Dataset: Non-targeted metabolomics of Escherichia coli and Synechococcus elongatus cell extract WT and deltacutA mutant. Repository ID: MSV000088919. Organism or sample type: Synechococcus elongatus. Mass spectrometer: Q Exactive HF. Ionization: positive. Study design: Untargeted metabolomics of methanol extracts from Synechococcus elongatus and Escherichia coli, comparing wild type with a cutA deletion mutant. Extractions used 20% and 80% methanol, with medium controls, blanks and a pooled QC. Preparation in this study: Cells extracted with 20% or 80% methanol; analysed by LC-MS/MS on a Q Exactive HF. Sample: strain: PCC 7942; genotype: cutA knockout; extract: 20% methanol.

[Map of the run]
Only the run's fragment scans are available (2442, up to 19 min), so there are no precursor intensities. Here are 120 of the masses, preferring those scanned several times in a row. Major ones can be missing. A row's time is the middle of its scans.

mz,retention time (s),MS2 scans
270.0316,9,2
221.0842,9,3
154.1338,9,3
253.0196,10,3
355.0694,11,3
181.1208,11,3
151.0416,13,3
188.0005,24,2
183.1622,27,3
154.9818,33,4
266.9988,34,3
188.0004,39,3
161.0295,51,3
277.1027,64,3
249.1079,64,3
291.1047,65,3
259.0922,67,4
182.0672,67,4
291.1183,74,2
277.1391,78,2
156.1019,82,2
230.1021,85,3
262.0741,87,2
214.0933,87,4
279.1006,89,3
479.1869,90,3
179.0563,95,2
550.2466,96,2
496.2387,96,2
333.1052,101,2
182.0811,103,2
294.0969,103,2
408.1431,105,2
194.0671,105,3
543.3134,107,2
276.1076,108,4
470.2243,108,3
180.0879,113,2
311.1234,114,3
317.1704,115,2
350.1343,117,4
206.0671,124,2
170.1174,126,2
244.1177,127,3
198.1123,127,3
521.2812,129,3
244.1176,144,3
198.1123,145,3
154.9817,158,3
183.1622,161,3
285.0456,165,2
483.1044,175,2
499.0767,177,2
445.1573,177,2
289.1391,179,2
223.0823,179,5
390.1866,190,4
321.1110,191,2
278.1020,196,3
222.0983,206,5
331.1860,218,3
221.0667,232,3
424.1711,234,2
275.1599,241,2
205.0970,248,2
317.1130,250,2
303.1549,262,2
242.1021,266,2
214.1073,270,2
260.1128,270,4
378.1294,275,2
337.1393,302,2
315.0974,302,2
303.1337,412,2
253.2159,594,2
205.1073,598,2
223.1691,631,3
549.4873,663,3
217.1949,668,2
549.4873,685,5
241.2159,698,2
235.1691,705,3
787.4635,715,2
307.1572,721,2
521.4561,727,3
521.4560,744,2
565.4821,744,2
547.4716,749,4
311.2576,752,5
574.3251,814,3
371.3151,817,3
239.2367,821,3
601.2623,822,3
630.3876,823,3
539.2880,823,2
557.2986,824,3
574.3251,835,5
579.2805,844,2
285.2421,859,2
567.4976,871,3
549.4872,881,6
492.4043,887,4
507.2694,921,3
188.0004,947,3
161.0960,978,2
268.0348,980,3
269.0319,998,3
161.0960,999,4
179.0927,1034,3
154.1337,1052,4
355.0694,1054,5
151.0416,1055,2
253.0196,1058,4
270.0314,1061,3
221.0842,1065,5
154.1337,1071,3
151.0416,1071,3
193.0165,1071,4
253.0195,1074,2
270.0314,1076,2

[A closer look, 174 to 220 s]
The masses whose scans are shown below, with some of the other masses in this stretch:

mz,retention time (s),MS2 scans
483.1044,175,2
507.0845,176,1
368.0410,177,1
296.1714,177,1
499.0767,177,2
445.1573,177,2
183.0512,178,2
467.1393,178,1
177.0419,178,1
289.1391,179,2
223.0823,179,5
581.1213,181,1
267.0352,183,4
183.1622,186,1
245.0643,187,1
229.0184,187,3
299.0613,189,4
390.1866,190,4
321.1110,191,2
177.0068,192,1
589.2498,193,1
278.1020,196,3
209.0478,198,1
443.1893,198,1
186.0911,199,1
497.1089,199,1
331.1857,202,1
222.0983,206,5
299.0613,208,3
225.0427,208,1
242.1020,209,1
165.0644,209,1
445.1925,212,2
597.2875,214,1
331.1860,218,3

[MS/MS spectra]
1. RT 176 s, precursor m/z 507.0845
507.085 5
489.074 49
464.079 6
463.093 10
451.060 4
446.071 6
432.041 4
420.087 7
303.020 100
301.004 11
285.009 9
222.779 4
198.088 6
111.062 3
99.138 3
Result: Neutral losses: H2O to 489.074.

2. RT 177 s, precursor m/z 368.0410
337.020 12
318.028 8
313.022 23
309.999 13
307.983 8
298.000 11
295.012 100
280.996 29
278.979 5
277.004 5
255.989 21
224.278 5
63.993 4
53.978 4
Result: Candidate ion formulas, none certain: C13H15NNaO8S+ 0.24.

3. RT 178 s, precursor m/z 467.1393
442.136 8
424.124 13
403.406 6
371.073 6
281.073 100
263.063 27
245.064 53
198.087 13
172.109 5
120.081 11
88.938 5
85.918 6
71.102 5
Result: Likely formula C9H10N4O3 ([2M+Na]+, ion C18H20N8NaO6+). Likely class: Pteridines and derivatives. Another ion of the same compound would help confirm this.
Assigned peaks: 120.081 C8H10N+ | 172.109 C10H15NNa+ | 263.063 C8H10N5NaO4+• | 371.073 C15H11N6O6+ (loss of C3H9N2Na)

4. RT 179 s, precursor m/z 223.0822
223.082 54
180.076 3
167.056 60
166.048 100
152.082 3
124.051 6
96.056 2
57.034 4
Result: Elutes with scan 3, and the two masses fit one molecule, C9H10N4O3, as [2M+Na]+ there and [M+H]+ here. The ion is then C9H11N4O3+.
Assigned peaks: 57.034 C3H5O+ | 124.051 C5H6N3O+ (loss of C4H5NO2) | 166.048 C6H6N4O2+• | 167.056 C6H7N4O2+ (loss of C3H4O) | 223.082 precursor

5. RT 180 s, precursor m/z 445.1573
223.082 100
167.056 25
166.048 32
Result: Appears at about the same time as scan 3, and the two masses fit one molecule, C9H10N4O3, as [2M+Na]+ there and [2M+H]+ here. So this ion is probably C18H21N8O6+.
Assigned peaks: 166.048 C6H6N4O2+• | 167.056 C6H7N4O2+ | 223.082 C9H11N4O3+

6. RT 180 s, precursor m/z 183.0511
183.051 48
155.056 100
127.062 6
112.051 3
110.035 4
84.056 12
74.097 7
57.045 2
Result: Likely formula C6H6N4O3 ([M+H]+, ion C6H7N4O3+). Likely class: Pteridines and derivatives.
Chance of each structure for C6H6N4O3 [M+H]+: 7-hydroxy-4a,5-dihydro-1H-pteridine-2,4-dione, O=C1NC(=O)C2NC=C(O)N=C2N1: 0.07 | 1,4a,5,7-tetrahydropyrimido[5,4-d]pyrimidine-2,4,6-trione, O=C1NC(=O)C2NC(=O)NC=C2N1: 0.06 | 1,5,7,8-tetrahydropteridine-2,4,6-trione, O=C1CNc2[nH]c(=O)[nH]c(=O)c2N1: 0.05 | 7-hydroxy-1,5,7,8-tetrahydropteridine-2,6-dione, O=C1Nc2cnc(=O)[nH]c2NC1O: 0.04 | 7-hydroxy-3,5,7,8-tetrahydropteridine-4,6-dione, O=C1Nc2c(nc[nH]c2=O)NC1O: 0.04 | something else: 0.74
Assigned peaks: 84.056 C3H6N3+ (loss of C3HNO3) | 127.062 C4H7N4O+ (loss of C2O2) | 155.056 C5H7N4O2+ (loss of CO) | 183.051 precursor

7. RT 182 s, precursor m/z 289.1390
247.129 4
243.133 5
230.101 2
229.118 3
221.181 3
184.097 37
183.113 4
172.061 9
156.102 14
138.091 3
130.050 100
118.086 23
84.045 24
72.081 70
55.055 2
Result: Likely formula C12H20N2O6 ([M+H]+, ion C12H21N2O6+). Likely class: Carboxylic acids and derivatives.
Chance of each structure for C12H20N2O6 [M+H]+: CC(=O)NC(CCC(=O)NC(C(=O)O)C(C)C)C(=O)O (in silico): 0.22 | something else: 0.78
Assigned peaks: 72.081 C4H10N+ | 84.045 C4H6NO+ | 118.086 C5H12NO2+ | 130.050 C5H8NO3+ | 156.102 C8H14NO2+ | 172.061 C7H10NO4+ | 184.097 C9H14NO3+

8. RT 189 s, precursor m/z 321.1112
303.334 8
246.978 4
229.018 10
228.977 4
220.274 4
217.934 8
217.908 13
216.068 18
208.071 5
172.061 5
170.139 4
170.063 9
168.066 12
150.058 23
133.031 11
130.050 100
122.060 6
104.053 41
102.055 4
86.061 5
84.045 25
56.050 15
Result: Likely formula C12H20N2O6S ([M+H]+, ion C12H21N2O6S+). Likely class: Carboxylic acids and derivatives.
Chance of each structure for C12H20N2O6S [M+H]+: CSCCC(NC(=O)CCC(NC(C)=O)C(=O)O)C(=O)O (in silico): 0.22 | something else: 0.78
Assigned peaks: 56.050 C3H6N+ | 84.045 C4H6NO+ | 86.061 C4H8NO+ | 102.055 C4H8NO2+ | 104.053 C4H10NS+ | 122.060 C7H8NO+ | 130.050 C5H8NO3+ | 133.031 C5H9O2S+ | 150.058 C5H12NO2S+ | 168.066 C8H10NO3+ | 170.063 C8H12NOS+ | 172.061 C7H10NO4+ | 216.068 C9H14NO3S+

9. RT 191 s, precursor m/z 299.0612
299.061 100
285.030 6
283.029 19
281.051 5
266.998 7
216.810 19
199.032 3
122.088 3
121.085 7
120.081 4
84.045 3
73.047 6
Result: Reads as metal adduct ion. This scan alone may not settle the call.

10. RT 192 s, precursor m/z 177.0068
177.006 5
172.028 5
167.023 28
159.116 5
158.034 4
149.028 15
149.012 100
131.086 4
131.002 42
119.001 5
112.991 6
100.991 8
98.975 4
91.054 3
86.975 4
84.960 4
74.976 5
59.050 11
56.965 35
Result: Likely calcium adduct ion: CaC4H9O5+.

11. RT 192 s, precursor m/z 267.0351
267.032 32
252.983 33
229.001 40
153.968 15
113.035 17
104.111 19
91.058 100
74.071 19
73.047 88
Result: Reads as metal adduct ion. This scan alone may not settle the call.

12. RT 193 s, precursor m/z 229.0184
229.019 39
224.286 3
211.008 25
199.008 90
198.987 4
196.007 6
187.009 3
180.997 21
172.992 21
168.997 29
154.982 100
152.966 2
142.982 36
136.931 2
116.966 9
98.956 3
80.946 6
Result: Neutral losses: H2O to 211.008, CH2O to 199.008, C2H4O2 to 168.997.

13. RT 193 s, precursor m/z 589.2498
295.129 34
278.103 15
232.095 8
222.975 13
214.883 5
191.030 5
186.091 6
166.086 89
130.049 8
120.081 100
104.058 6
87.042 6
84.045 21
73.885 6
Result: Ion formula C28H37N4O10+; adduct and structure open. Likely class: Carboxylic acids and derivatives.
Assigned peaks: 84.045 C4H6NO+ | 120.081 C8H10N+ | 166.086 C9H12NO2+ | 186.091 C12H12NO+ | 191.030 C5H7N2O6+ | 278.103 C14H16NO5+ | 295.129 C14H19N2O5+

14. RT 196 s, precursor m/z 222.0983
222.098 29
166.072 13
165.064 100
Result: [M+H]+ of C9H11N5O2; best candidate, uncertain: Isosepiapterin, CCC(=O)C1=Nc2c([nH]c(N)nc2=O)NC1. Likely class: Pteridines and derivatives.
Chance of each structure: Isosepiapterin, CCC(=O)C1=Nc2c([nH]c(N)nc2=O)NC1 as [M+H]+: 0.54 | Dihydrobiopterin, CC(O)C(O)C1=Nc2c([nH]c(N)nc2=O)NC1 as [M+H-H2O]+: 0.03 | something else: 0.43
Assigned peaks: 165.064 C6H7N5O+• | 166.072 C6H8N5O+ (loss of C3H4O) | 222.098 precursor

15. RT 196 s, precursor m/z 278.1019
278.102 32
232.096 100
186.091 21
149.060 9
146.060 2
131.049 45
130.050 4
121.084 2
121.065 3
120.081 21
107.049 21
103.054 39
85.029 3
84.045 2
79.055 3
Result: Likely formula C14H15NO5 ([M+H]+, ion C14H16NO5+). Likely class: Carboxylic acids and derivatives.
Chance of each structure: O=C(O)C1CCC(=O)N1C(Cc1ccccc1)C(=O)O as [M+H]+ (in silico): 0.17 | 2-[[(1R)-1-carboxy-2-phenylethyl]amino]pentanedioic acid, O=C(O)CCC(NC(Cc1ccccc1)C(=O)O)C(=O)O as [M+H-H2O]+: 0.07 | O=C(O)C1CC(=O)N(C(Cc2ccccc2)C(=O)O)C1 as [M+H]+: 0.05 | CC(=CC(=O)O)C(=O)NC(Cc1ccccc1)C(=O)O as [M+H]+: 0.04 | something else: 0.67
Assigned peaks: 103.054 C8H7+ | 107.049 C7H7O+ | 120.081 C8H10N+ | 130.050 C5H8NO3+ | 131.049 C9H7O+ | 149.060 C9H9O2+ | 186.091 C12H12NO+ (loss of C2H4O4) | 232.096 C13H14NO3+ (loss of CH2O2) | 278.102 precursor

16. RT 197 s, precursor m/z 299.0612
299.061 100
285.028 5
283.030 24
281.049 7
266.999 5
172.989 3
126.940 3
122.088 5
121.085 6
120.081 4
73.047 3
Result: Reads as metal adduct ion.

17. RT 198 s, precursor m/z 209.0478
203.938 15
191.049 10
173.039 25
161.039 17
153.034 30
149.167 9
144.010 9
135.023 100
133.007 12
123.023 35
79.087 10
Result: Likely calcium adduct ion: CaC9H13O3+.

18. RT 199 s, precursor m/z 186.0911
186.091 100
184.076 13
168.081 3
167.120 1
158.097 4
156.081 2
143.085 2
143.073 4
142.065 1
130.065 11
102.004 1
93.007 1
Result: Formula only (level 4): ion C12H12NO+; adduct uncertain.
Assigned peaks: 130.065 C9H8N+ (loss of C3H4O) | 142.065 C10H8N+ (loss of C2H4O) | 143.073 C10H9N+• | 143.085 C11H11+ (loss of HNCO) | 156.081 C11H10N+ (loss of CH2O) | 158.097 C11H12N+ (loss of CO) | 168.081 C12H10N+ (loss of H2O) | 186.091 precursor

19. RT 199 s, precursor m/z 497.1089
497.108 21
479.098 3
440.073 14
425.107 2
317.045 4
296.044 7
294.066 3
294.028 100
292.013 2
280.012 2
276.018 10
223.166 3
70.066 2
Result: Formula C25H11F3N8O ([M+H]+), rings plus double bonds: 23. No structure assigned.

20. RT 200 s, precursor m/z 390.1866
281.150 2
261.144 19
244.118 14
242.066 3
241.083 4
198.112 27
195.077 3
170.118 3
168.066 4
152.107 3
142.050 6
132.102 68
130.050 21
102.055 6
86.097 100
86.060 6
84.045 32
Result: Likely formula C16H27N3O8 ([M+H]+, ion C16H28N3O8+). Likely class: Carboxylic acids and derivatives.
Chance of each structure for C16H27N3O8 [M+H]+: CC(C)CC(NC(=O)CCC(NC(=O)CCC(N)C(=O)O)C(=O)O)C(=O)O (in silico): 0.19 | something else: 0.81
Assigned peaks: 84.045 C4H6NO+ | 86.060 C4H8NO+ | 86.097 C5H12N+ | 102.055 C4H8NO2+ | 130.050 C5H8NO3+ | 132.102 C6H14NO2+ | 142.050 C6H8NO3+ | 168.066 C8H10NO3+ | 198.112 C10H16NO3+ | 241.083 C10H13N2O5+ | 244.118 C11H18NO5+ | 261.144 C11H21N2O5+

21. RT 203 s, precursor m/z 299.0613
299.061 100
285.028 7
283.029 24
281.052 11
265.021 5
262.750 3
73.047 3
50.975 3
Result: Reads as metal adduct ion.

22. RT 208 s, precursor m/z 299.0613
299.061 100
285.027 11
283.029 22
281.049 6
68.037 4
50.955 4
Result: Reads as metal adduct ion. This scan alone may not settle the call.

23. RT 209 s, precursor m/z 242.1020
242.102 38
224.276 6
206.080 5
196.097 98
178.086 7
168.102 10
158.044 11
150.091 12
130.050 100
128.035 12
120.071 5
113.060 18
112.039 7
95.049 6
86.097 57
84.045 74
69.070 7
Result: Ion formula C11H16NO5+; adduct and structure open. Likely class: Carboxylic acids and derivatives.
Assigned peaks: 69.070 C5H9+ | 84.045 C4H6NO+ | 86.097 C5H12N+ | 95.049 C6H7O+ | 112.039 C5H6NO2+ | 113.060 C6H9O2+ | 128.035 C5H6NO3+ | 130.050 C5H8NO3+ | 150.091 C9H12NO+ (loss of C2H4O4) | 158.044 C6H8NO4+ (loss of C5H8O) | 168.102 C9H14NO2+ (loss of C2H2O3) | 178.086 C10H12NO2+ (loss of CH2O2 + H2O) | 196.097 C10H14NO3+ (loss of CH2O2) | 206.080 C11H12NO3+ (loss of 2 H2O) | 242.102 precursor

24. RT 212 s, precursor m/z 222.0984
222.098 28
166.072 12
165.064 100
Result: [M+H]+ of C9H11N5O2; best candidate, uncertain: Isosepiapterin, CCC(=O)C1=Nc2c([nH]c(N)nc2=O)NC1.
Chance of each structure: Isosepiapterin, CCC(=O)C1=Nc2c([nH]c(N)nc2=O)NC1 as [M+H]+: 0.54 | Dihydrobiopterin, CC(O)C(O)C1=Nc2c([nH]c(N)nc2=O)NC1 as [M+H-H2O]+: 0.03 | something else: 0.43
Assigned peaks: 165.064 C6H7N5O+• | 166.072 C6H8N5O+ (loss of C3H4O) | 222.098 precursor

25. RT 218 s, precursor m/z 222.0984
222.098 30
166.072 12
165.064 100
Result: [M+H]+ of C9H11N5O2; best candidate, uncertain: Isosepiapterin, CCC(=O)C1=Nc2c([nH]c(N)nc2=O)NC1. Likely class: Pteridines and derivatives.
Chance of each structure: Isosepiapterin, CCC(=O)C1=Nc2c([nH]c(N)nc2=O)NC1 as [M+H]+: 0.54 | Dihydrobiopterin, CC(O)C(O)C1=Nc2c([nH]c(N)nc2=O)NC1 as [M+H-H2O]+: 0.03 | something else: 0.43
Assigned peaks: 165.064 C6H7N5O+• | 166.072 C6H8N5O+ (loss of C3H4O) | 222.098 precursor

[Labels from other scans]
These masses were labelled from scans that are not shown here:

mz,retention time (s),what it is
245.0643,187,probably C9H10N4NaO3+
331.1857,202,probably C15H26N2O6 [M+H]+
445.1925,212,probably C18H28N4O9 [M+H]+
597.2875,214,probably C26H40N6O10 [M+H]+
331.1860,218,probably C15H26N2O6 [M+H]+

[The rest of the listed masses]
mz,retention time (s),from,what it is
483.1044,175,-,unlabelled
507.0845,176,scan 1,unlabelled
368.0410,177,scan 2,unlabelled
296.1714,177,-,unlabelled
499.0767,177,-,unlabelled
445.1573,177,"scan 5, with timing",probably [2M+H]+ of the molecule that gives 467.1393 (C9H10N4O3)
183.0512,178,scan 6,probably C6H6N4O3 [M+H]+
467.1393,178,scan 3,probably C9H10N4O3 [2M+Na]+
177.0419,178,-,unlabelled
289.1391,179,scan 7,probably C12H20N2O6 [M+H]+
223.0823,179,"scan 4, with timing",probably [M+H]+ of the molecule that gives 467.1393 (C9H10N4O3)
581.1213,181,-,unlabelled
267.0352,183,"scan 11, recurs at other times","probably a metal adduct ion (perhaps background, or a peak's tail)"
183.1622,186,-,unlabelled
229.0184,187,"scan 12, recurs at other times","unlabelled (perhaps background, or a peak's tail)"
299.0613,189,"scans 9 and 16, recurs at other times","probably a metal adduct ion (perhaps background, or a peak's tail)"
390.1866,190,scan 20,probably C16H27N3O8 [M+H]+
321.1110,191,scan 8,probably C12H20N2O6S [M+H]+
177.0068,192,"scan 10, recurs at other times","probably a calcium adduct ion (perhaps background, or a peak's tail)"
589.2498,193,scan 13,C28H37N4O10+
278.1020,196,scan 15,probably C14H15NO5 [M+H]+
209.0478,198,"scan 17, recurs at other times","probably a calcium adduct ion (perhaps background, or a peak's tail)"
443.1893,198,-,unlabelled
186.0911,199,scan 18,C12H12NO+
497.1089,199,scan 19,probably C25H11F3N8O [M+H]+
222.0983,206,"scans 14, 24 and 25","tentatively Isosepiapterin, C9H11N5O2 [M+H]+"
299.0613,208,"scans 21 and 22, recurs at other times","probably a metal adduct ion (perhaps background, or a peak's tail)"
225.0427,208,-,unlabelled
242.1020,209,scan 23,C11H16NO5+
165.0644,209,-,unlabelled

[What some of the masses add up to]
- At 178 s, 3 masses probably come from one molecule, C9H10N4O3: 467.1393 [2M+Na]+, 223.0823 [M+H]+ and 445.1573 [2M+H]+.